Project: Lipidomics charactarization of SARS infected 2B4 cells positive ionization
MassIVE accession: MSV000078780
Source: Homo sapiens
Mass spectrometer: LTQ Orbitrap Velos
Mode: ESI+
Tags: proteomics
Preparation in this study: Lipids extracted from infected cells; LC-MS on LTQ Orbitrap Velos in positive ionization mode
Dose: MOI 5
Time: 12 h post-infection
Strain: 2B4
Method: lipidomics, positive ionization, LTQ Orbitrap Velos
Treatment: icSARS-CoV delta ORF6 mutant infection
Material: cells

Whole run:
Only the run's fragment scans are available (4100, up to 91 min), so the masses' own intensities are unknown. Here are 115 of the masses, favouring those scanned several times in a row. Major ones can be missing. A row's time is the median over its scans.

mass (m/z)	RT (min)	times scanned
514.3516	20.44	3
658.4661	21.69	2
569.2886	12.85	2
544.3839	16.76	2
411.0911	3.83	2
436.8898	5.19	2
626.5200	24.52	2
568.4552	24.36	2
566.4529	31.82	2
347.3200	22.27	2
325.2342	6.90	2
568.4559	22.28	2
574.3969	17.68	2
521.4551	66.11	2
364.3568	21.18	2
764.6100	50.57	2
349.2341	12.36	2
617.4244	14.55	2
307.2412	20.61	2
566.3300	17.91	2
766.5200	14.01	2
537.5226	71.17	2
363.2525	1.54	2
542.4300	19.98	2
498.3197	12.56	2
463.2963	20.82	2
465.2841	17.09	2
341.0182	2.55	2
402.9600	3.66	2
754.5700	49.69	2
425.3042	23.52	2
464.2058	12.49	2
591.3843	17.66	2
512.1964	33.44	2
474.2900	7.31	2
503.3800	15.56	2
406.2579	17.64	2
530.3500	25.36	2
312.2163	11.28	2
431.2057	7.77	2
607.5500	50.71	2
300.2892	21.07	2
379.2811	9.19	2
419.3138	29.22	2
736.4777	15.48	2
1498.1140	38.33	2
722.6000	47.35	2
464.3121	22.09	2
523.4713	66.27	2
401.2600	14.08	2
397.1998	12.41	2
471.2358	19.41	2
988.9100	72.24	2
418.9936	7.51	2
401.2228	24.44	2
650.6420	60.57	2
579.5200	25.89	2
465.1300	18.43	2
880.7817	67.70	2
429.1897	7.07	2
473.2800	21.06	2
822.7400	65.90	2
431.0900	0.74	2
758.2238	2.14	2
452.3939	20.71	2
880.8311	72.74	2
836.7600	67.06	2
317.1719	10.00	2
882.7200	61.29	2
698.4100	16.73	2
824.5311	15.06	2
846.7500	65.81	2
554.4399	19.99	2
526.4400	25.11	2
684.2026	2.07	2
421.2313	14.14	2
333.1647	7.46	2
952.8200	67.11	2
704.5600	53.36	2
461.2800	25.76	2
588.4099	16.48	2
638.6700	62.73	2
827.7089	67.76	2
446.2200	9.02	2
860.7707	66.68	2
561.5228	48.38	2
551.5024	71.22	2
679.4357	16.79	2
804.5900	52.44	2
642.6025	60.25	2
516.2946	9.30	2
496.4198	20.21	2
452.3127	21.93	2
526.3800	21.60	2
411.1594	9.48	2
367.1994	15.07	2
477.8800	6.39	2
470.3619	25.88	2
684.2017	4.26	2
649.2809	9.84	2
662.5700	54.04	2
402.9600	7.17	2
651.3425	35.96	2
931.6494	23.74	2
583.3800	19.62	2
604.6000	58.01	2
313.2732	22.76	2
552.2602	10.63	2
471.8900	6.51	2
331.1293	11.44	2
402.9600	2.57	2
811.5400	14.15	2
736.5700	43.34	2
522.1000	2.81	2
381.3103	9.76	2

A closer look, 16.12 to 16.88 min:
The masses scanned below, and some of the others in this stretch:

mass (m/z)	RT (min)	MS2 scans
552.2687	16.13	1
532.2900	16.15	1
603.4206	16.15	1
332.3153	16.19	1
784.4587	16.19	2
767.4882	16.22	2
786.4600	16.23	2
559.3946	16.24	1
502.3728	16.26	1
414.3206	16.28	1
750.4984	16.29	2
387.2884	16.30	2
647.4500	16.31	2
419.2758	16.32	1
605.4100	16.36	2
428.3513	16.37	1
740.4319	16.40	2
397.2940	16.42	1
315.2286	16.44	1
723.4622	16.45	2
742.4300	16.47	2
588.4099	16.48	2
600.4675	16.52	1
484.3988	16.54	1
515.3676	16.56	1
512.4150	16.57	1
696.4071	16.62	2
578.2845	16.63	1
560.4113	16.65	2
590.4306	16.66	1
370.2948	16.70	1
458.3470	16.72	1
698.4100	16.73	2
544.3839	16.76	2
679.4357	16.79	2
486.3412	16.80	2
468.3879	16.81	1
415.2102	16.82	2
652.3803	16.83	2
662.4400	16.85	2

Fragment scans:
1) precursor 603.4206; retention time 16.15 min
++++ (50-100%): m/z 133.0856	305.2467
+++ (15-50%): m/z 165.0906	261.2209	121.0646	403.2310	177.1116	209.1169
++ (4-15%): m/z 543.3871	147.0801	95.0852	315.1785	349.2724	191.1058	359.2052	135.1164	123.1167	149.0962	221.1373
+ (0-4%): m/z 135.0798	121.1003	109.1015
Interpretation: Candidate ion formulas, none certain: C31H59N2O9+ 0.28. Fragments with one fitting formula: 135.1164 C10H15+, 121.0646 C8H9O+, 95.0852 C7H11+.

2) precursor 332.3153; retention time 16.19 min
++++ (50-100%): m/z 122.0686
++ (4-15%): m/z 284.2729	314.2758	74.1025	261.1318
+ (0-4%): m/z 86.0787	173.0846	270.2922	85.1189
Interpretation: Ion formula C19H42NO3+; adduct and structure open. A better scan would help confirm this. Some main peaks are unassigned, so the spectrum may be mixed.

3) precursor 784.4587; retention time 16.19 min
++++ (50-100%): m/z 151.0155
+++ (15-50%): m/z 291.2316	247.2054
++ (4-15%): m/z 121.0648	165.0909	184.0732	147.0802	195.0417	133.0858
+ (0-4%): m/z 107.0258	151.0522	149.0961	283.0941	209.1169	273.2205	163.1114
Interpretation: Fragments with one fitting formula: 133.0858 C6H13O3+, 121.0648 C8H9O+.

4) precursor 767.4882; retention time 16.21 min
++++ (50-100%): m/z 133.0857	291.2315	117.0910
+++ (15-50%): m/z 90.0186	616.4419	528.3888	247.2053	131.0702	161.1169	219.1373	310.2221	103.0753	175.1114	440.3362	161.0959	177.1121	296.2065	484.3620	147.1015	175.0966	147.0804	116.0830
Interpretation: Fragments with one fitting formula: 147.1015 C7H15O3+, 131.0702 C6H11O3+, 117.0910 C6H13O2+, 103.0753 C5H11O2+.

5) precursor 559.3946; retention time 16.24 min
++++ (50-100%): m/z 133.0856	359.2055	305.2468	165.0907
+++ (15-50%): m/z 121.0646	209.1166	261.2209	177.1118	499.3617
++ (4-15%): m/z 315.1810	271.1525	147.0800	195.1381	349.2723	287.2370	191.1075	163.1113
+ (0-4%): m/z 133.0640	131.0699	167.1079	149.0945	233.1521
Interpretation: Candidate ion formulas, none certain: C29H55N2O8+ 0.37.

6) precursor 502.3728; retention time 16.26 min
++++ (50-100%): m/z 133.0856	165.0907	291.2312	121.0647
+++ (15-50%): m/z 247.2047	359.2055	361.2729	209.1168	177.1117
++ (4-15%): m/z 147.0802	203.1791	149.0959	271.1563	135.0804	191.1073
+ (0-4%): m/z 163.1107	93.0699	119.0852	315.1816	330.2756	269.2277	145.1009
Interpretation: [M+NH4]+ of C27H48O7; a weak lead is CCCCCCCCCc1ccc(OCCOCCOCCOCCOCCOCCO)cc1 or something close to it. Estimated probability 0.51. Likely class: Benzene and substituted derivatives.
Peaks: 359.2055 C18H31O7+; 247.2047 C17H27O+; 209.1168 C12H17O3+; 203.1791 C15H23+; 191.1073 C12H15O2+; 165.0907 C10H13O2+; 149.0959 C10H13O+; 147.0802 C10H11O+; 135.0804 C9H11O+; 121.0647 C8H9O+
Possible structures for C27H48O7 [M+NH4]+ (probability): CCCCCCCCCc1ccc(OCCOCCOCCOCCOCCOCCO)cc1 0.37; CCCCCCC(C)(C)c1ccc(OCCOCCOCCOCCOCCOCCO)cc1 0.29; CCC(C)CCC(CC)c1ccc(OCCOCCOCCOCCOCCOCCO)cc1 0.04; none of these 0.30

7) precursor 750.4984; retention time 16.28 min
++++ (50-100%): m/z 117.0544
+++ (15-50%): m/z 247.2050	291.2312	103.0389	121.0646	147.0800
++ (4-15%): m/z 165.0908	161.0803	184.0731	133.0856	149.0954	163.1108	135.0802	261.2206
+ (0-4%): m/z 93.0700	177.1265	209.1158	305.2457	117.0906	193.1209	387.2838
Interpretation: [M+NH4]+ of C38H68O13, probably CCCCCCCCCc1ccc(OCCOCCOCCOCCOCCOCCOCCOCCOCCOCCOCC(=O)OC)cc1. Estimated probability 0.72. Likely class: Phenol ethers.
Peaks: 291.2312 C19H31O2+ (*CCOCCOc1ccc(CCCCCCCCC)cc1); 261.2206 C18H29O+; 247.2050 C17H27O+ (*CCOc1ccc(CCCCCCCCC)cc1); 165.0908 C10H13O2+; 163.1108 C11H15O+; 161.0803 C7H13O4+ (*CCOCCOCC(=O)OC); 149.0954 C10H13O+; 147.0800 C10H11O+; 135.0802 C9H11O+; 133.0856 C6H13O3+; 121.0646 C8H9O+; 117.0544 C5H9O3+ (*CCOCC(=O)OC); 103.0389 C4H7O3+ (*COCC(=O)OC)
Possible structures for C38H68O13 [M+NH4]+ (probability): CCCCCCCCCc1ccc(OCCOCCOCCOCCOCCOCCOCCOCCOCCOCCOCC(=O)OC)cc1 0.72; CCCCCCCCCc1ccc(OCCOCCOCCOCCOCCOCCOCCOCCOCCOCCOCCC(=O)O)cc1 0.05; none of these 0.23

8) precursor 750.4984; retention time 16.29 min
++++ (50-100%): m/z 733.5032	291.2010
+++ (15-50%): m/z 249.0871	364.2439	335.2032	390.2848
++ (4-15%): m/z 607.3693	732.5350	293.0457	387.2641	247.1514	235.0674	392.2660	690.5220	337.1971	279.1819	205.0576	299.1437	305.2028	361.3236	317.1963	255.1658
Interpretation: Ion formula C38H72NO13+; adduct and structure open. A better scan would help confirm this.

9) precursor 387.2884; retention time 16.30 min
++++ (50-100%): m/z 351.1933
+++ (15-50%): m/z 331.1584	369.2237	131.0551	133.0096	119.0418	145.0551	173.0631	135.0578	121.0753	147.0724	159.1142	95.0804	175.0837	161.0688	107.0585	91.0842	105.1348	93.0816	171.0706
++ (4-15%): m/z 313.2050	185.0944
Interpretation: Ion formula C25H39O3+; adduct and structure open. A better scan would help confirm this. Some main peaks are unassigned, so the spectrum may be mixed.

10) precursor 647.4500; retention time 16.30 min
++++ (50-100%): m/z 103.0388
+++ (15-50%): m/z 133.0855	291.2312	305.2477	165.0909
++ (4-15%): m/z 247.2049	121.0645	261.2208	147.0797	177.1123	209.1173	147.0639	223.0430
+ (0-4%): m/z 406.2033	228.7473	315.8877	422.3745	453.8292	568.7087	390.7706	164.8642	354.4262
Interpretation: Candidate ion formulas, none certain: C38H63O8+ 0.78. The first would be C38H62O8 as [M+H]+. If C38H63O8+: fragment formulas: 305.2477 C20H33O2+, 291.2312 C19H31O2+, 261.2208 C18H29O+, 247.2049 C17H27O+, 209.1173 C12H17O3+, 165.0909 C10H13O2+, 147.0797 C10H11O+, 121.0645 C8H9O+, 103.0388 C4H7O3+.

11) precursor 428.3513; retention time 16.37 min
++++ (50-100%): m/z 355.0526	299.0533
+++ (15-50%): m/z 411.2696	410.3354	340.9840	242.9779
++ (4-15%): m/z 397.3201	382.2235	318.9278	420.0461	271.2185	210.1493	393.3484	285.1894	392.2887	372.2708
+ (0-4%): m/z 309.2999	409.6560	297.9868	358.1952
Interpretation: Ion formula probably C28H46NO2+. Some main peaks are unassigned, so the spectrum may be mixed.

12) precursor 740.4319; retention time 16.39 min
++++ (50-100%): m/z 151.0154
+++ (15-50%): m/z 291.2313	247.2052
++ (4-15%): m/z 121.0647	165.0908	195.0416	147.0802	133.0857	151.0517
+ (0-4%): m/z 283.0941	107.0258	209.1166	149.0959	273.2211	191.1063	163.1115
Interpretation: Candidate ion formulas, none certain: C35H67NO13P+ 0.23. Fragments with one fitting formula: 121.0647 C8H9O+.

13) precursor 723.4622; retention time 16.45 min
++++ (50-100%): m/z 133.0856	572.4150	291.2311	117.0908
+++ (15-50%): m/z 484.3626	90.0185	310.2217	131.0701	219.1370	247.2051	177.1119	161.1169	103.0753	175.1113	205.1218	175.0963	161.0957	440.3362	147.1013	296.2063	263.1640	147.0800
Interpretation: Candidate ion formulas, none certain: C35H67N2O13+ 0.13. Fragments with one fitting formula: 131.0701 C6H11O3+, 103.0753 C5H11O2+.

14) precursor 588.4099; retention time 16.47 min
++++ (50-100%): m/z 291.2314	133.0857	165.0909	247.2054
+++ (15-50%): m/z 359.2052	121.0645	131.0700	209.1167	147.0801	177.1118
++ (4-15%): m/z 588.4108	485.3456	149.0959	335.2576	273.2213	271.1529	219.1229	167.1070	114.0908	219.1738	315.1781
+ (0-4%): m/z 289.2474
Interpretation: Ion C31H58NO9+, likely [M+NH4]+ of C31H54O9; structure open. Estimated probability 0.78.
Peaks: 588.4108 C31H58NO9+ (precursor); 485.3456 C27H49O7+; 359.2052 C18H31O7+; 335.2576 C21H35O3+; 291.2314 C19H31O2+; 273.2213 C19H29O+; 271.1529 C14H23O5+; 247.2054 C17H27O+; 219.1738 C15H23O+; 219.1229 C10H19O5+; 209.1167 C12H17O3+; 167.1070 C10H15O2+; 165.0909 C10H13O2+; 149.0959 C10H13O+; 147.0801 C10H11O+; 131.0700 C6H11O3+; 121.0645 C8H9O+
Possible structures for C31H54O9 [M+NH4]+ (probability): CCCCCCCCCc1ccc(OCCOCCOCCOCCOCCOCCOCCC(=O)OC)cc1 0.48; CCCCCCCCCc1ccc(OCCOCCOCCOCCOCCOCCOCCCC(=O)O)cc1 0.15; none of these 0.37

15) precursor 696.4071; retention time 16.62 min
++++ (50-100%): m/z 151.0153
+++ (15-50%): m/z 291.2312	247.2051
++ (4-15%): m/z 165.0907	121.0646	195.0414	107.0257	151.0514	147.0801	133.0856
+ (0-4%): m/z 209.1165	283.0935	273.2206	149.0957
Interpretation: Candidate ion formulas, none certain: C33H63NO12P+ 0.25.

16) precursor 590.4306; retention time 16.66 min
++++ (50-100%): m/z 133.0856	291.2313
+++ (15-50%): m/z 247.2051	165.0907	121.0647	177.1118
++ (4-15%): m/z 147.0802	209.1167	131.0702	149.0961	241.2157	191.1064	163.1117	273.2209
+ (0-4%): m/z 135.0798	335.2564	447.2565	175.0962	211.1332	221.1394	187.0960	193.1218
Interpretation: Candidate ion formulas, none certain: C35H61NO4P+ 0.09. Fragments with one fitting formula: 163.1117 C11H15O+, 149.0961 C10H13O+, 131.0702 C6H11O3+, 121.0647 C8H9O+.

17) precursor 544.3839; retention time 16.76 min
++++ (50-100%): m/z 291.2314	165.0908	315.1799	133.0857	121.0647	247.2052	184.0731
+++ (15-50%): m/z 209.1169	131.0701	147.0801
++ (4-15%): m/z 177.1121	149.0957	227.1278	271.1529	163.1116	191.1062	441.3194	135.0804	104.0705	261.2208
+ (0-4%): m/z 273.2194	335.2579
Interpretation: Candidate ion formulas, none certain: C29H54NO8+ 0.76. If C29H54NO8+: assigned ions: 441.3194 C25H45O6+, 315.1799 C16H27O6+, 291.2314 C19H31O2+, 271.1529 C14H23O5+, 261.2208 C18H29O+, 247.2052 C17H27O+, 227.1278 C12H19O4+, 209.1169 C12H17O3+, 191.1062 C12H15O2+, 165.0908 C10H13O2+, 163.1116 C11H15O+, 149.0957 C10H13O+, 147.0801 C10H11O+, 135.0804 C9H11O+, 131.0701 C6H11O3+, 121.0647 C8H9O+.

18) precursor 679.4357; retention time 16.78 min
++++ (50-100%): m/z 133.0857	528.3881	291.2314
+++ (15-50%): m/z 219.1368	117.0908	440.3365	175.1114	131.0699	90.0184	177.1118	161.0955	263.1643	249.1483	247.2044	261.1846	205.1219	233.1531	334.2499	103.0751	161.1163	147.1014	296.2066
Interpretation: Candidate ion formulas, none certain: C33H63N2O12+ 0.10. Fragments with one fitting formula: 147.1014 C7H15O3+.

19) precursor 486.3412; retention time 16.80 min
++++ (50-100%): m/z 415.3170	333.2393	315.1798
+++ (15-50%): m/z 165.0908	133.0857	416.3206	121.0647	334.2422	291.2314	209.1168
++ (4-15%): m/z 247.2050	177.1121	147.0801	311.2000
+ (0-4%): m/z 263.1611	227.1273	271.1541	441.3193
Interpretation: Ion C26H48NO7+, likely [M+NH4]+ of C26H44O7; structure open.

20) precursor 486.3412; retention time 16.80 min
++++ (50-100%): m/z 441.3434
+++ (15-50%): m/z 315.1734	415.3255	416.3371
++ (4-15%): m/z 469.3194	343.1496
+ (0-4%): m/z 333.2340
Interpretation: Ion formula probably C26H48NO7+. A better scan would help confirm this. Estimated probability 0.90.
Peaks: 416.3371 C23H46NO5+ (loss of C3H2O2)

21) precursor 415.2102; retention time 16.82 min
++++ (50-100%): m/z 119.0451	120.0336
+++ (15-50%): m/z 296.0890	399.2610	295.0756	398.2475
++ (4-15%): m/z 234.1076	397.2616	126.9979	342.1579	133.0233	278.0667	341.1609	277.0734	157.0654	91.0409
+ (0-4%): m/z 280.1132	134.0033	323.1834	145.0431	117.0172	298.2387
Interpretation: Ion formula probably C24H31O6+. A better scan would help confirm this. Some main peaks are unassigned, so the spectrum may be mixed.

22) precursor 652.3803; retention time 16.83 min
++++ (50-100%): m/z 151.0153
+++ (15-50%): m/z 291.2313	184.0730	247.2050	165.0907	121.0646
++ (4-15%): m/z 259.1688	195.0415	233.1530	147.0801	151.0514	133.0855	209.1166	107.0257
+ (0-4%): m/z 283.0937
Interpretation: Candidate ion formulas, none certain: C31H59NO11P+ 0.63; C36H55NNaO8+ 0.09. If C31H59NO11P+: fragment formulas: 291.2313 C19H31O2+, 259.1688 C17H23O2+, 247.2050 C17H27O+, 233.1530 C15H21O2+, 209.1166 C12H17O3+, 195.0415 C6H12O5P+, 184.0730 C5H15NO4P+, 165.0907 C10H13O2+, 151.0514 C5H12O3P+, 151.0153 C4H8O4P+, 147.0801 C10H11O+, 133.0855 C6H13O3+, 121.0646 C8H9O+.

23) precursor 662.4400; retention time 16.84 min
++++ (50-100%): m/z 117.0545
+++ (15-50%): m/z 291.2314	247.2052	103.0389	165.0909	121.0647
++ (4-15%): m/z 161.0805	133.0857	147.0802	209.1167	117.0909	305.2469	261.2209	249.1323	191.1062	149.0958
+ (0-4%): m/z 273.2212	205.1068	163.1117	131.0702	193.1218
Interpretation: Candidate ion formulas, none certain: C41H60NO6+ 0.48. Fragments with one fitting formula: 121.0647 C8H9O+, 117.0545 C5H9O3+, 103.0389 C4H7O3+.

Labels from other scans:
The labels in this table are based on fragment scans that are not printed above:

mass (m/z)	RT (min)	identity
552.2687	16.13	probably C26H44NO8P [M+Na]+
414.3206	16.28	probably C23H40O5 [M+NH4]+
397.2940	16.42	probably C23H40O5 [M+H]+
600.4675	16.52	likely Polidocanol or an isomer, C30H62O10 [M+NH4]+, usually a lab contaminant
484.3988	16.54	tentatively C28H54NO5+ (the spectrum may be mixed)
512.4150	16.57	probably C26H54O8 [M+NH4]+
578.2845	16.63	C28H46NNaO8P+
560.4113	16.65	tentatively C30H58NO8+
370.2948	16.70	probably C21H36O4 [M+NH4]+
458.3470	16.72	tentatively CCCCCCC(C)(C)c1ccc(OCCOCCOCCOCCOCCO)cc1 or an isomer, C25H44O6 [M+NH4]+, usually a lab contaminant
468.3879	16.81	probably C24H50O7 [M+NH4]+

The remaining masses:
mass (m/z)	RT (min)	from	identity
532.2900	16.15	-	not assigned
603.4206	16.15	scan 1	not assigned
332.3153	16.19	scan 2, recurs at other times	probably C19H42NO3+ (the spectrum may be mixed) (perhaps background, or a peak's tail)
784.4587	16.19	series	likely an ethoxylated polymer, one of a series 44.026 Da apart in neutral mass
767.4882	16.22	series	likely an ethoxylated polymer, one of a series 44.026 Da apart in neutral mass
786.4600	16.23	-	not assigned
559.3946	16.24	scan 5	not assigned
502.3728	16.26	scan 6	tentatively CCCCCCCCCc1ccc(OCCOCCOCCOCCOCCOCCO)cc1 or an isomer, C27H48O7 [M+NH4]+, usually a lab contaminant
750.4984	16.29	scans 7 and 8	likely CCCCCCCCCc1ccc(OCCOCCOCCOCCOCCOCCOCCOCCOCCOCCOCC(=O)OC)cc1, C38H68O13 [M+NH4]+, usually a lab contaminant
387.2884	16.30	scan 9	probably C25H39O3+ (the spectrum may be mixed)
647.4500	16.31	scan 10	not assigned
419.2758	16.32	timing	probably [M+Na]+ of the molecule that gives 414.3206 (C23H40O5)
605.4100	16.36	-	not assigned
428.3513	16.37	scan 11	tentatively C28H46NO2+ (the spectrum may be mixed)
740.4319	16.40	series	likely an ethoxylated polymer, one of a series 44.026 Da apart in neutral mass
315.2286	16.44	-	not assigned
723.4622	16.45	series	likely an ethoxylated polymer, one of a series 44.026 Da apart in neutral mass
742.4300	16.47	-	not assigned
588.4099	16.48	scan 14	probably C31H54O9 [M+NH4]+, in a PEG-type series, so probably a contaminant
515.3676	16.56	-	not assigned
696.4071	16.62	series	likely an ethoxylated polymer, one of a series 44.026 Da apart in neutral mass
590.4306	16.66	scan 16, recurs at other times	not assigned (perhaps background, or a peak's tail)
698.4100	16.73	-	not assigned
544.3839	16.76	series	likely an ethoxylated polymer, one of a series 44.026 Da apart in neutral mass
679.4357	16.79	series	likely an ethoxylated polymer, one of a series 44.026 Da apart in neutral mass
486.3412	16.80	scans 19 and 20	probably C26H44O7 [M+NH4]+
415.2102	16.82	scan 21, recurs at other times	tentatively C24H31O6+ (the spectrum may be mixed) (perhaps background, or a peak's tail)
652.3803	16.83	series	likely an ethoxylated polymer, one of a series 44.026 Da apart in neutral mass
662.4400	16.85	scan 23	not assigned

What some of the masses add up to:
- At 16.28 min, 2 masses probably come from one molecule, C23H40O5: 414.3206 [M+NH4]+ and 419.2758 [M+Na]+.